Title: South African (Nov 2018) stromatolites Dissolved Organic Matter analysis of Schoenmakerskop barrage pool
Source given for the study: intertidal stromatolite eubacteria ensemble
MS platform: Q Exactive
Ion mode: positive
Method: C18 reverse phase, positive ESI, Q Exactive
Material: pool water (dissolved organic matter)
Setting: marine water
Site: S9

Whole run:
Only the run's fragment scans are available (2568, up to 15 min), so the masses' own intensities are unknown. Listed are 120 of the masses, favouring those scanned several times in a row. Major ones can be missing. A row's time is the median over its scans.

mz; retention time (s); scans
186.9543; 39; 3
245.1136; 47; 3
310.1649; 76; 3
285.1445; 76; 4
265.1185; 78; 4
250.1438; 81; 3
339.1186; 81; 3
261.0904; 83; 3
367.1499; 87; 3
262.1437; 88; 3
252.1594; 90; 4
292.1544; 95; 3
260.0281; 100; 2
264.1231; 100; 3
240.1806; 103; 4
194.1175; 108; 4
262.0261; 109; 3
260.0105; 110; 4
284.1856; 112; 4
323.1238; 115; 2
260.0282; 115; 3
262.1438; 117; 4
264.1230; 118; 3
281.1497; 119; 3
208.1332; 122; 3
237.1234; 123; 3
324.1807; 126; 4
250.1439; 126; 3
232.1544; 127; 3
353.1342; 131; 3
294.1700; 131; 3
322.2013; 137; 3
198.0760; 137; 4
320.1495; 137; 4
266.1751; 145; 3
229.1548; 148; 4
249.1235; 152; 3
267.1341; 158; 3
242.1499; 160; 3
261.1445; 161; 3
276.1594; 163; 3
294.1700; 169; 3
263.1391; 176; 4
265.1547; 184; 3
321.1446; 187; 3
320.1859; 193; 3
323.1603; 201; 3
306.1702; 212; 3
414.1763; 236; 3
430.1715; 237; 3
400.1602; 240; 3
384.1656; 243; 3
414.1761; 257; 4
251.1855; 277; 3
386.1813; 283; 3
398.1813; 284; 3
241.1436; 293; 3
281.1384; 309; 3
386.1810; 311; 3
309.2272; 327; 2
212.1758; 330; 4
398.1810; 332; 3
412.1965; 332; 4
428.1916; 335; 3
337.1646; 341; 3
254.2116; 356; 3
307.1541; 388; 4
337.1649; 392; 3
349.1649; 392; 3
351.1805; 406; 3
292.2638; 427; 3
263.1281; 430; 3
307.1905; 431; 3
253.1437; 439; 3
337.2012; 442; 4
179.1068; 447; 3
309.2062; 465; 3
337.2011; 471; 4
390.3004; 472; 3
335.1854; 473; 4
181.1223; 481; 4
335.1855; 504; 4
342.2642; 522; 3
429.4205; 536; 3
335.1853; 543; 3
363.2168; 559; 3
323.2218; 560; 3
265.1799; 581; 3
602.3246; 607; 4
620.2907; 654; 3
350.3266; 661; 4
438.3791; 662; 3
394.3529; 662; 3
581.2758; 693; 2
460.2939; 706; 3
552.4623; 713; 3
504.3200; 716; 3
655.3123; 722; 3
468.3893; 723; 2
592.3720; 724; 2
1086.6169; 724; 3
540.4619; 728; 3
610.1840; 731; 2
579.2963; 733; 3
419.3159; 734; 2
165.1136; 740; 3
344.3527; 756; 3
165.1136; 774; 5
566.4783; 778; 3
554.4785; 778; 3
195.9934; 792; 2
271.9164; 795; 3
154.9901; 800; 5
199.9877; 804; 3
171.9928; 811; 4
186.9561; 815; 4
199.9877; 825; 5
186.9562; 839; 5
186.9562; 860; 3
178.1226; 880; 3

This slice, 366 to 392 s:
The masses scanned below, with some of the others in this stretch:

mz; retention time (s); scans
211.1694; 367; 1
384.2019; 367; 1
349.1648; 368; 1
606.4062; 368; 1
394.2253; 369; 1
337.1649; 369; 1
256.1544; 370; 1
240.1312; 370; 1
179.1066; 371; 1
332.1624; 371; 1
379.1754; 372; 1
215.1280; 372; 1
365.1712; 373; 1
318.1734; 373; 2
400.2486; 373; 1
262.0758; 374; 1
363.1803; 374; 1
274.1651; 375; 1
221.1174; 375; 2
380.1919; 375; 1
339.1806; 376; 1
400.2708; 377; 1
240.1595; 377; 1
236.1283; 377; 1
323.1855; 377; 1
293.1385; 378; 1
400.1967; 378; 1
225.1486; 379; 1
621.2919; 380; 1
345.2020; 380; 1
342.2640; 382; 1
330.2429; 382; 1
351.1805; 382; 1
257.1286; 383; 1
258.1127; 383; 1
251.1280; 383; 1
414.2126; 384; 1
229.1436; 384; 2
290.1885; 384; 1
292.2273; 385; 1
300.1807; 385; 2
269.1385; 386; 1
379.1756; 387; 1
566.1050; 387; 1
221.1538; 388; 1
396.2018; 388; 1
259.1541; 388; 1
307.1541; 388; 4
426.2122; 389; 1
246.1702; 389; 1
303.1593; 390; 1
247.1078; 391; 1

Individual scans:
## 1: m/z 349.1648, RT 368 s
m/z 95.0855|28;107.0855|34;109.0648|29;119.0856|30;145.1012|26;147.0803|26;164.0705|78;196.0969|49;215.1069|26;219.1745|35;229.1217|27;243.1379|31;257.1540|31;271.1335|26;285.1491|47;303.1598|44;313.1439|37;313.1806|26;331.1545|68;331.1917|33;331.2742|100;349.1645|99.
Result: Likely formula C19H24O6 ([M+H]+, ion C19H25O6+).
Fragment ions: 95.0855: C7H11+; 107.0855: C8H11+; 109.0648: C7H9O+; 119.0856: C9H11+; 145.1012: C11H13+; 147.0803: C10H11O+; 215.1069: C14H15O2+; 219.1745: C15H23O+; 229.1217: C15H17O2+; 243.1379: C16H19O2+; 257.1540: C17H21O2+ (C2H4O4 lost); 271.1335: C17H19O3+ (C2H6O3 lost); 285.1491: C18H21O3+ (CH2O2 + H2O lost); 303.1598: C18H23O4+ (CH2O2 lost); 313.1439: C19H21O4+ (2 H2O lost); 331.1545: C19H23O5+ (H2O lost); 349.1645: C19H25O6+ (precursor)

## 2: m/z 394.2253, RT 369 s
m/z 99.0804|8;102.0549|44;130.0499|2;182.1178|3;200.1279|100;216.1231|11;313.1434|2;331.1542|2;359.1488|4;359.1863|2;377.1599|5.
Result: Fragments with one fitting formula: 102.0549 C4H8NO2+, 99.0804 C6H11O+. Ranked ion formulas (unconfirmed): C18H36NO6S+ 0.26; C20H33N3O3P+ 0.16.

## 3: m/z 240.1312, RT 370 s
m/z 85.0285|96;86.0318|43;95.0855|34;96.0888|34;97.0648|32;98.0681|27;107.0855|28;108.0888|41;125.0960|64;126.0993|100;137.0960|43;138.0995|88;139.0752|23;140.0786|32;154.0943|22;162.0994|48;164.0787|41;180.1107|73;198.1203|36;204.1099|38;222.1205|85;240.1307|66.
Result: Ion formula C13H19O4+; adduct and structure open. What was isolated is the M+1 isotope of that ion.

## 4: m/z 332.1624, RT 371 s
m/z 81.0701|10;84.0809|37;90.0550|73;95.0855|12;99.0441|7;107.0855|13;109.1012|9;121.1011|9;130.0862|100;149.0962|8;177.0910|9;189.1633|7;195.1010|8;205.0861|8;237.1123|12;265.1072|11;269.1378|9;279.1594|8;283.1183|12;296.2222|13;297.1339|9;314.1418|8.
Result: Ranked ion formulas (unconfirmed): C15H27NO5P+ 0.57. Top candidate: [M+H]+ of C15H26NO5P. If C15H27NO5P+: assigned ions: 189.1633 C14H21+, 177.0910 C11H13O2+, 149.0962 C10H13O+, 130.0862 C6H12NO2+, 121.1011 C9H13+, 109.1012 C8H13+, 107.0855 C8H11+, 99.0441 C5H7O2+, 95.0855 C7H11+, 90.0550 C3H8NO2+, 84.0809 C5H10N+, 81.0701 C6H9+.

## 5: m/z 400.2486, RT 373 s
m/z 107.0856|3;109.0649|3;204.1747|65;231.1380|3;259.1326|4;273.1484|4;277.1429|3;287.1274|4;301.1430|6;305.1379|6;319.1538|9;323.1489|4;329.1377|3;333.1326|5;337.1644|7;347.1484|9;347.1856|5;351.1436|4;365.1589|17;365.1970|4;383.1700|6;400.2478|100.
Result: Fragments with one fitting formula: 107.0856 C8H11+. Ranked ion formulas (unconfirmed): C24H34NO4+ 0.16.

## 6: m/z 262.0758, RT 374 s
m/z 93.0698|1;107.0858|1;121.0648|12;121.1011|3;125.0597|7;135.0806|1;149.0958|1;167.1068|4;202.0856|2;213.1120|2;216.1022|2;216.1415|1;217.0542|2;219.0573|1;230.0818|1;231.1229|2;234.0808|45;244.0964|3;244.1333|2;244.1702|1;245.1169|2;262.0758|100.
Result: Neutral losses: CO to 234.0808. Fragments with one fitting formula: 167.1068 C10H15O2+, 125.0597 C7H9O2+, 121.1011 C9H13+, 121.0648 C8H9O+. Ranked ion formulas (unconfirmed): C12H18Cl2NO+ 0.10.

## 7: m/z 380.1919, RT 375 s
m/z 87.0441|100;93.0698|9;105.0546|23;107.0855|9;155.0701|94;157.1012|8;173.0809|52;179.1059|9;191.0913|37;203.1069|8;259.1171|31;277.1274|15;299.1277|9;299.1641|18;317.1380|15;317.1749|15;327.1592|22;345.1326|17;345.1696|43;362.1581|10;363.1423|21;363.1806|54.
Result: [M+NH4]+ of C16H26O9; best candidate, uncertain: CC(O)CC(=O)OC(C)CC(=O)OC(C)CC(=O)OC(C)CC(=O)O. Likely class: Carboxylic acids and derivatives.
Chance of each structure for C16H26O9 [M+NH4]+: 0.67 CC(O)CC(=O)OC(C)CC(=O)OC(C)CC(=O)OC(C)CC(=O)O; 0.33 none of these
Fragment ions: 87.0441: C4H7O2+; 93.0698: C7H9+; 105.0546: C4H9O3+; 107.0855: C8H11+; 155.0701: C8H11O3+; 157.1012: C12H13+; 173.0809: C8H13O4+; 179.1059: C11H15O2+; 191.0913: C8H15O5+; 203.1069: C13H15O2+; 259.1171: C12H19O6+; 277.1274: C12H21O7+; 362.1581: C16H26O9+•

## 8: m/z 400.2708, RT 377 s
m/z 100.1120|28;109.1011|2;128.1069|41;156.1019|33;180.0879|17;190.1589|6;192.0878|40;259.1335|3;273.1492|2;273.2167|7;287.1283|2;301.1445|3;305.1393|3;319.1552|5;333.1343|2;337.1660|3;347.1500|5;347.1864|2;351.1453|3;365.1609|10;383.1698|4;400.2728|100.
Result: Fragments with one fitting formula: 156.1019 C8H14NO2+, 128.1069 C7H14NO+, 109.1011 C8H13+, 100.1120 C6H14N+.

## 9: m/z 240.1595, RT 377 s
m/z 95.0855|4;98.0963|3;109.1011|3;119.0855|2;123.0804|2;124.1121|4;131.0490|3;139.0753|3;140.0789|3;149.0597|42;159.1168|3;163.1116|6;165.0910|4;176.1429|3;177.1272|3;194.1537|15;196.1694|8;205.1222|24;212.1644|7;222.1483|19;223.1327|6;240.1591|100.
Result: Ion formula C13H22NO3+; adduct and structure open.
Fragment ions: 95.0855: C7H11+; 109.1011: C8H13+; 119.0855: C9H11+; 123.0804: C8H11O+; 131.0490: C9H7O+; 139.0753: C8H11O2+; 159.1168: C12H15+; 163.1116: C11H15O+ (C2H7NO2 lost); 165.0910: C10H13O2+ (C3H9NO lost); 176.1429: C12H18N+ (CH2O2 + H2O lost); 177.1272: C12H17O+ (CH5NO2 lost); 194.1537: C12H20NO+ (CH2O2 lost); 196.1694: C12H22NO+ (CO2 lost); 205.1222: C13H17O2+ (H2O + NH3 lost); 212.1644: C12H22NO2+ (CO lost); 222.1483: C13H20NO2+ (H2O lost); 223.1327: C13H19O3+ (NH3 lost); 240.1591: C13H22NO3+ (precursor)

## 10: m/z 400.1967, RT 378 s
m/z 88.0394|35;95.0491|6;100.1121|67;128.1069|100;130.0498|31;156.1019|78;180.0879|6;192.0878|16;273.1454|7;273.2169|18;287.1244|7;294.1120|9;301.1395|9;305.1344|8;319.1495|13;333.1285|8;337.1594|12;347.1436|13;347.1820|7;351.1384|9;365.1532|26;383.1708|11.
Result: Ion formula C19H30NO8+; adduct and structure open. A better scan would help confirm this.
Fragment ions: 95.0491: C6H7O+; 156.1019: C8H14NO2+; 383.1708: C19H27O8+ (NH3 lost)

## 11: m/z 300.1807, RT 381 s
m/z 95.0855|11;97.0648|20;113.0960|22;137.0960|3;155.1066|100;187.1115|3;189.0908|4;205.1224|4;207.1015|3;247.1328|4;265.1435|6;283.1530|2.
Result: Ion formula C15H26NO5+; adduct and structure open.
Fragment ions: 95.0855: C7H11+; 97.0648: C6H9O+; 113.0960: C7H13O+; 155.1066: C9H15O2+; 189.0908: C12H13O2+; 205.1224: C13H17O2+; 247.1328: C15H19O3+ (2 H2O + NH3 lost); 265.1435: C15H21O4+ (H2O + NH3 lost)

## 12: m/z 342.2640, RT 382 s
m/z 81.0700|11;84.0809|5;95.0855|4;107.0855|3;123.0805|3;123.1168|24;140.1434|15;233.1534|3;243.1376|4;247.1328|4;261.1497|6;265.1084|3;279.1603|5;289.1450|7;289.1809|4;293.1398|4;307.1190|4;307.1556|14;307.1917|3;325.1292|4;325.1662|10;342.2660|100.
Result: Fragments with one fitting formula: 140.1434 C9H18N+, 123.1168 C9H15+, 123.0805 C8H11O+, 107.0855 C8H11+, 95.0855 C7H11+, 84.0809 C5H10N+, 81.0700 C6H9+.

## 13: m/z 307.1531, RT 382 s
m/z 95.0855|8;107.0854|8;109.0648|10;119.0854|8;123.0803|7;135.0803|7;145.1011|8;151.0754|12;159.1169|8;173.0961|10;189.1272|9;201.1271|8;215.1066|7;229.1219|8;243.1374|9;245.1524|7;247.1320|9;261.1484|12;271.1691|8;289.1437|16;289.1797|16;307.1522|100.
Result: Likely formula C17H22O5 ([M+H]+, ion C17H23O5+).
Fragment ions: 95.0855: C7H11+; 107.0854: C8H11+; 109.0648: C7H9O+; 119.0854: C9H11+; 123.0803: C8H11O+; 135.0803: C9H11O+; 145.1011: C11H13+; 151.0754: C9H11O2+; 159.1169: C12H15+; 173.0961: C12H13O+; 189.1272: C13H17O+; 201.1271: C14H17O+; 215.1066: C14H15O2+ (C3H8O3 lost); 229.1219: C15H17O2+ (C2H6O3 lost); 243.1374: C16H19O2+ (CH2O2 + H2O lost); 247.1320: C15H19O3+ (C2H4O2 lost); 261.1484: C16H21O3+ (CH2O2 lost); 289.1437: C17H21O4+ (H2O lost); 307.1522: C17H23O5+ (precursor)

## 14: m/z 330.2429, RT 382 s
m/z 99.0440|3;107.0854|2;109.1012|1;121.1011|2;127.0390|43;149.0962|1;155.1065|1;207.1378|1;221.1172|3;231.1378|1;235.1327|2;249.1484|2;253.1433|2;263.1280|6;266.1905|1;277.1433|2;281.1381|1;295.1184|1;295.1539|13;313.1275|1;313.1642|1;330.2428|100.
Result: Fragments with one fitting formula: 127.0390 C6H7O3+, 99.0440 C5H7O2+.

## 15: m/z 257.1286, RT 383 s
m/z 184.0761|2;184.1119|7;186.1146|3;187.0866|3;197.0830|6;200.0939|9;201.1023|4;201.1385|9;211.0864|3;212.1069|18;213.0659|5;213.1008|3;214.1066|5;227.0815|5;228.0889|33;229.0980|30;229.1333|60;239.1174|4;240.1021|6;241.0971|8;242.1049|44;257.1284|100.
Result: Ion formula C15H17N2O2+; adduct and structure open.
Fragment ions: 184.1119: C13H14N+ (C2H3NO2 lost); 187.0866: C11H11N2O+ (C4H6O lost); 197.0830: C13H11NO+•; 200.0939: C12H12N2O+•; 201.1023: C12H13N2O+ (C3H4O lost); 201.1385: C13H17N2+ (C2O2 lost); 211.0864: C13H11N2O+ (C2H6O lost); 212.1069: C14H14NO+ (CH3NO lost); 213.0659: C12H9N2O2+ (C3H8 lost); 227.0815: C13H11N2O2+ (C2H6 lost); 228.0889: C13H12N2O2+•; 229.0980: C13H13N2O2+ (C2H4 lost); 229.1333: C14H17N2O+ (CO lost); 239.1174: C15H15N2O+ (H2O lost); 240.1021: C15H14NO2+ (NH3 lost); 241.0971: C14H13N2O2+ (CH4 lost); 242.1049: C14H14N2O2+•; 257.1284: C15H17N2O2+ (precursor)

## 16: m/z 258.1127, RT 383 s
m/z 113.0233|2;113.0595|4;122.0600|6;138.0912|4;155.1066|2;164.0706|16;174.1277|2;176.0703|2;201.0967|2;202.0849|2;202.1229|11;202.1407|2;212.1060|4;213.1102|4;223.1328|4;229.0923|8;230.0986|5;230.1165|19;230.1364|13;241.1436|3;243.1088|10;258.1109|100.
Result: Tentative composition C15H16NO3+.
Fragment ions: 113.0233: C5H5O3+; 113.0595: C6H9O2+; 122.0600: C7H8NO+; 138.0912: C8H12NO+; 164.0706: C9H10NO2+ (C6H6O lost); 174.1277: C12H16N+ (C3O3 lost); 176.0703: C10H10NO2+ (C5H6O lost); 202.1229: C13H16NO+ (C2O2 lost); 212.1060: C14H14NO+ (CH2O2 lost); 230.1165: C14H16NO2+ (CO lost); 258.1109: C15H16NO3+ (precursor)

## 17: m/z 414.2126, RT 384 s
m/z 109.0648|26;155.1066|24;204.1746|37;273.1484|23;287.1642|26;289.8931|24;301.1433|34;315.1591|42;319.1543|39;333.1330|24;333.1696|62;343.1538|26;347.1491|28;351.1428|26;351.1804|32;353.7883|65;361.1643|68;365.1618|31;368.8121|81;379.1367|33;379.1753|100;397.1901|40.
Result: Ion formula C20H32NO8+; adduct and structure open.
Fragment ions: 109.0648: C7H9O+; 155.1066: C9H15O2+; 204.1746: C14H22N+; 273.1484: C17H21O3+; 287.1642: C18H23O3+; 301.1433: C18H21O4+; 315.1591: C19H23O4+; 319.1543: C18H23O5+; 333.1330: C18H21O6+; 333.1696: C19H25O5+; 343.1538: C20H23O5+; 347.1491: C19H23O6+; 351.1428: C18H23O7+; 351.1804: C19H27O6+ (CH5NO2 lost); 361.1643: C20H25O6+ (2 H2O + NH3 lost); 379.1753: C20H27O7+ (H2O + NH3 lost)

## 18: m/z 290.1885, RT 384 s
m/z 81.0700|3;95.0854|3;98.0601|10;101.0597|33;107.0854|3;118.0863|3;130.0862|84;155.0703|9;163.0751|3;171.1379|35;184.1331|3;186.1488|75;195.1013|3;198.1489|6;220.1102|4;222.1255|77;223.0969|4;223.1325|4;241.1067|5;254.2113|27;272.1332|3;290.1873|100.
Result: Neutral losses: HCl to 254.2113, C5H8 to 222.1255. Fragments with one fitting formula: 171.1379 C10H19O2+, 130.0862 C6H12NO2+, 101.0597 C5H9O2+, 98.0601 C5H8NO+. Ranked ion formulas (unconfirmed): C14H29NO3P+ 0.20.

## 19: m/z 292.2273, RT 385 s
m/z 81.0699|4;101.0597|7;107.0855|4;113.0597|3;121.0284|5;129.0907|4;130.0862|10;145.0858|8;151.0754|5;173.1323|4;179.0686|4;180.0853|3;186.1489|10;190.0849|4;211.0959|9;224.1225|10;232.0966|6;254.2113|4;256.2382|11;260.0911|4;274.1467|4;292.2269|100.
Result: Fragments with one fitting formula: 173.1323 C13H17+, 151.0754 C9H11O2+, 130.0862 C6H12NO2+, 129.0907 C7H13O2+, 113.0597 C6H9O2+, 107.0855 C8H11+, 101.0597 C5H9O2+, 81.0699 C6H9+.

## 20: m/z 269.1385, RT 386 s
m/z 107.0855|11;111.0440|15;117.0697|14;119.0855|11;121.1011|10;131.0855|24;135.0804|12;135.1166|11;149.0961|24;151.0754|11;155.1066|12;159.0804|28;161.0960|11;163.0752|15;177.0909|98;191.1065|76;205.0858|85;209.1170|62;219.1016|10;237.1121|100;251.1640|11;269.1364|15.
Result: Likely formula C14H20O5 ([M+H]+, ion C14H21O5+).
Fragment ions: 107.0855: C8H11+; 111.0440: C6H7O2+; 117.0697: C9H9+; 119.0855: C9H11+; 121.1011: C9H13+; 131.0855: C10H11+; 135.0804: C9H11O+; 135.1166: C10H15+; 149.0961: C10H13O+; 151.0754: C9H11O2+; 155.1066: C9H15O2+; 159.0804: C11H11O+; 161.0960: C11H13O+; 163.0752: C10H11O2+; 177.0909: C11H13O2+ (C3H8O3 lost); 191.1065: C12H15O2+ (C2H6O3 lost); 205.0858: C12H13O3+; 209.1170: C12H17O3+ (C2H4O2 lost); 219.1016: C13H15O3+; 237.1121: C13H17O4+ (CH4O lost); 269.1364: C14H21O5+ (precursor)

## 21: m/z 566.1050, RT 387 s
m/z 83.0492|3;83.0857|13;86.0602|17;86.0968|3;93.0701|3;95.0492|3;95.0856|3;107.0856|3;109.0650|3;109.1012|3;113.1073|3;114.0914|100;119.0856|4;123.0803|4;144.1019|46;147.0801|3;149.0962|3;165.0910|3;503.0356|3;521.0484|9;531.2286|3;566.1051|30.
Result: Fragments with one fitting formula: 144.1019 C7H14NO2+, 114.0914 C6H12NO+, 86.0602 C4H8NO+, 83.0857 C6H11+.

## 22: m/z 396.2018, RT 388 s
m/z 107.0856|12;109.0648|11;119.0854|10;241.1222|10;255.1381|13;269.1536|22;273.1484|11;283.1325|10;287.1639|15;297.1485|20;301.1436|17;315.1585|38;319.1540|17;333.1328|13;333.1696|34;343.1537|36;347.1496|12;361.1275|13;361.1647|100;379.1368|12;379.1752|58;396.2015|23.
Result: Likely formula C20H26O7 ([M+NH4]+, ion C20H30NO7+).
Fragment ions: 107.0856: C8H11+; 109.0648: C7H9O+; 119.0854: C9H11+; 255.1381: C17H19O2+; 269.1536: C18H21O2+; 273.1484: C17H21O3+; 283.1325: C18H19O3+; 287.1639: C18H23O3+; 297.1485: C19H21O3+; 301.1436: C18H21O4+; 315.1585: C19H23O4+; 319.1540: C18H23O5+ (C2H7NO2 lost); 333.1328: C18H21O6+; 333.1696: C19H25O5+ (CH5NO2 lost); 343.1537: C20H23O5+ (2 H2O + NH3 lost); 347.1496: C19H23O6+; 361.1647: C20H25O6+ (H2O + NH3 lost); 379.1752: C20H27O7+ (NH3 lost); 396.2015: C20H30NO7+ (precursor)

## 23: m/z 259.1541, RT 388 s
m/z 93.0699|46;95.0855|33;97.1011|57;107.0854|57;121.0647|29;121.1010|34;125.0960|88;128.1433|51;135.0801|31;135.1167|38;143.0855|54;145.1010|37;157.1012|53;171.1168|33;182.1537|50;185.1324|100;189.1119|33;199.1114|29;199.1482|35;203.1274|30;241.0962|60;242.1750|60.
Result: Tentative composition C13H23O5+. A better scan would help confirm this.
Fragment ions: 93.0699: C7H9+; 95.0855: C7H11+; 97.1011: C7H13+; 107.0854: C8H11+; 121.0647: C8H9O+; 121.1010: C9H13+; 125.0960: C8H13O+; 135.0801: C9H11O+; 135.1167: C10H15+; 143.0855: C11H11+; 145.1010: C11H13+; 157.1012: C12H13+; 189.1119: C9H17O4+ (C4H6O lost); 203.1274: C10H19O4+ (C3H4O lost)

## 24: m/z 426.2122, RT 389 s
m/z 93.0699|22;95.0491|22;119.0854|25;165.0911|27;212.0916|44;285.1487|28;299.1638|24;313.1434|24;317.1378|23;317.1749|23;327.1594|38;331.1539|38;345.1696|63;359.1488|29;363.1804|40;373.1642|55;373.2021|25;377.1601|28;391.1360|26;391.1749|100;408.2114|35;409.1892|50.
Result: Ion formula C21H32NO8+; adduct and structure open.
Fragment ions: 93.0699: C7H9+; 95.0491: C6H7O+; 119.0854: C9H11+; 165.0911: C10H13O2+; 212.0916: C10H14NO4+; 285.1487: C18H21O3+; 299.1638: C19H23O3+; 313.1434: C19H21O4+; 317.1378: C18H21O5+; 317.1749: C19H25O4+; 327.1594: C20H23O4+; 331.1539: C19H23O5+; 345.1696: C20H25O5+; 359.1488: C20H23O6+; 363.1804: C20H27O6+ (CH5NO2 lost); 373.1642: C21H25O6+ (2 H2O + NH3 lost); 377.1601: C20H25O7+; 391.1749: C21H27O7+ (H2O + NH3 lost)

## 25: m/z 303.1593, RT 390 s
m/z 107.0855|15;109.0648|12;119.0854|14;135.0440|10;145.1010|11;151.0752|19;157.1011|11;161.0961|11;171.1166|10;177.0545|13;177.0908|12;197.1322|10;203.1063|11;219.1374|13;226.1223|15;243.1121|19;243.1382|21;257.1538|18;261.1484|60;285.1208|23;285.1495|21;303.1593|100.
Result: Ion formula C18H23O4+; adduct and structure open.
Fragment ions: 107.0855: C8H11+; 109.0648: C7H9O+; 119.0854: C9H11+; 135.0440: C8H7O2+; 145.1010: C11H13+; 151.0752: C9H11O2+; 157.1011: C12H13+; 161.0961: C11H13O+; 171.1166: C13H15+; 177.0545: C10H9O3+; 177.0908: C11H13O2+; 197.1322: C15H17+; 203.1063: C13H15O2+; 219.1374: C14H19O2+ (C4H4O2 lost); 243.1382: C16H19O2+ (C2H4O2 lost); 257.1538: C17H21O2+ (CH2O2 lost); 261.1484: C16H21O3+ (C2H2O lost); 303.1593: C18H23O4+ (precursor)

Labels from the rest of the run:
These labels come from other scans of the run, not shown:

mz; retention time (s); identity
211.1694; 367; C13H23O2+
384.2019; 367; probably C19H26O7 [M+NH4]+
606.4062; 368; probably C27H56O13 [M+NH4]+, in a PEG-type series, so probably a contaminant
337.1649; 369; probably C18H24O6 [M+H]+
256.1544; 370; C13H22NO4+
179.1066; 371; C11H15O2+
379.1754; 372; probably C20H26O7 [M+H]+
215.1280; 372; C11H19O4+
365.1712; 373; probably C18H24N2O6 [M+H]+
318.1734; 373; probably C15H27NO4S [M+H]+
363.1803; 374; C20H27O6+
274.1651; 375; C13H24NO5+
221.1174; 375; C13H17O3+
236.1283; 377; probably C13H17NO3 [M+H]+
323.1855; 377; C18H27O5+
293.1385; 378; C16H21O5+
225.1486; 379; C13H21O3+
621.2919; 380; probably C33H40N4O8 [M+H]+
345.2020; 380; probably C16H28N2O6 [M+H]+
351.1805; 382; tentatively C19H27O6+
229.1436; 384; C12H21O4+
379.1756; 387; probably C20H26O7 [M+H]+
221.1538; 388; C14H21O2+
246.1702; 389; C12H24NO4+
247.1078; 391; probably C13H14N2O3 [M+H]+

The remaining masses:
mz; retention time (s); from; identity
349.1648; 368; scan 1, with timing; probably [M+H-H2O]+ of the molecule that gives 384.2019 (C19H26O7)
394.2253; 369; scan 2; unlabelled
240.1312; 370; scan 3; perhaps an isotope peak of C13H19O4+
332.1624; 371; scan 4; unlabelled
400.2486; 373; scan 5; unlabelled
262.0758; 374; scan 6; unlabelled
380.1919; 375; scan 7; tentatively CC(O)CC(=O)OC(C)CC(=O)OC(C)CC(=O)OC(C)CC(=O)O, C16H26O9 [M+NH4]+
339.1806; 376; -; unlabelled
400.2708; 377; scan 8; unlabelled
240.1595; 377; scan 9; C13H22NO3+
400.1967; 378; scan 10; probably C19H30NO8+
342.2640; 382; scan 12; unlabelled
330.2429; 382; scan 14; unlabelled
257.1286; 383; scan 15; C15H17N2O2+
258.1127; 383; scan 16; tentatively C15H16NO3+
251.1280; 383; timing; probably [M+H-H2O]+ of the molecule that gives 269.1385 (C14H20O5)
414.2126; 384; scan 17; C20H32NO8+
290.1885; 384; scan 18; unlabelled
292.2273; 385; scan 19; unlabelled
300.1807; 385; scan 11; C15H26NO5+
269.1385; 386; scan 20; probably C14H20O5 [M+H]+
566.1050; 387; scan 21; unlabelled
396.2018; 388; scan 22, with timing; probably [M+NH4]+ of the molecule that gives 379.1756 (C20H26O7)
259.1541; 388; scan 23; tentatively C13H23O5+
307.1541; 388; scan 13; probably C17H22O5 [M+H]+
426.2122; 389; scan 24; C21H32NO8+
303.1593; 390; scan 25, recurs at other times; C18H23O4+ (perhaps background, or a peak's tail)

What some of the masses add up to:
- At 367 s, 2 masses probably come from one molecule, C19H26O7: 384.2019 [M+NH4]+ and 349.1648 [M+H-H2O]+.
- At 386 s, 2 masses probably come from one molecule, C14H20O5: 269.1385 [M+H]+ and 251.1280 [M+H-H2O]+.
- At 387 s, 2 masses probably come from one molecule, C20H26O7: 379.1756 [M+H]+ and 396.2018 [M+NH4]+.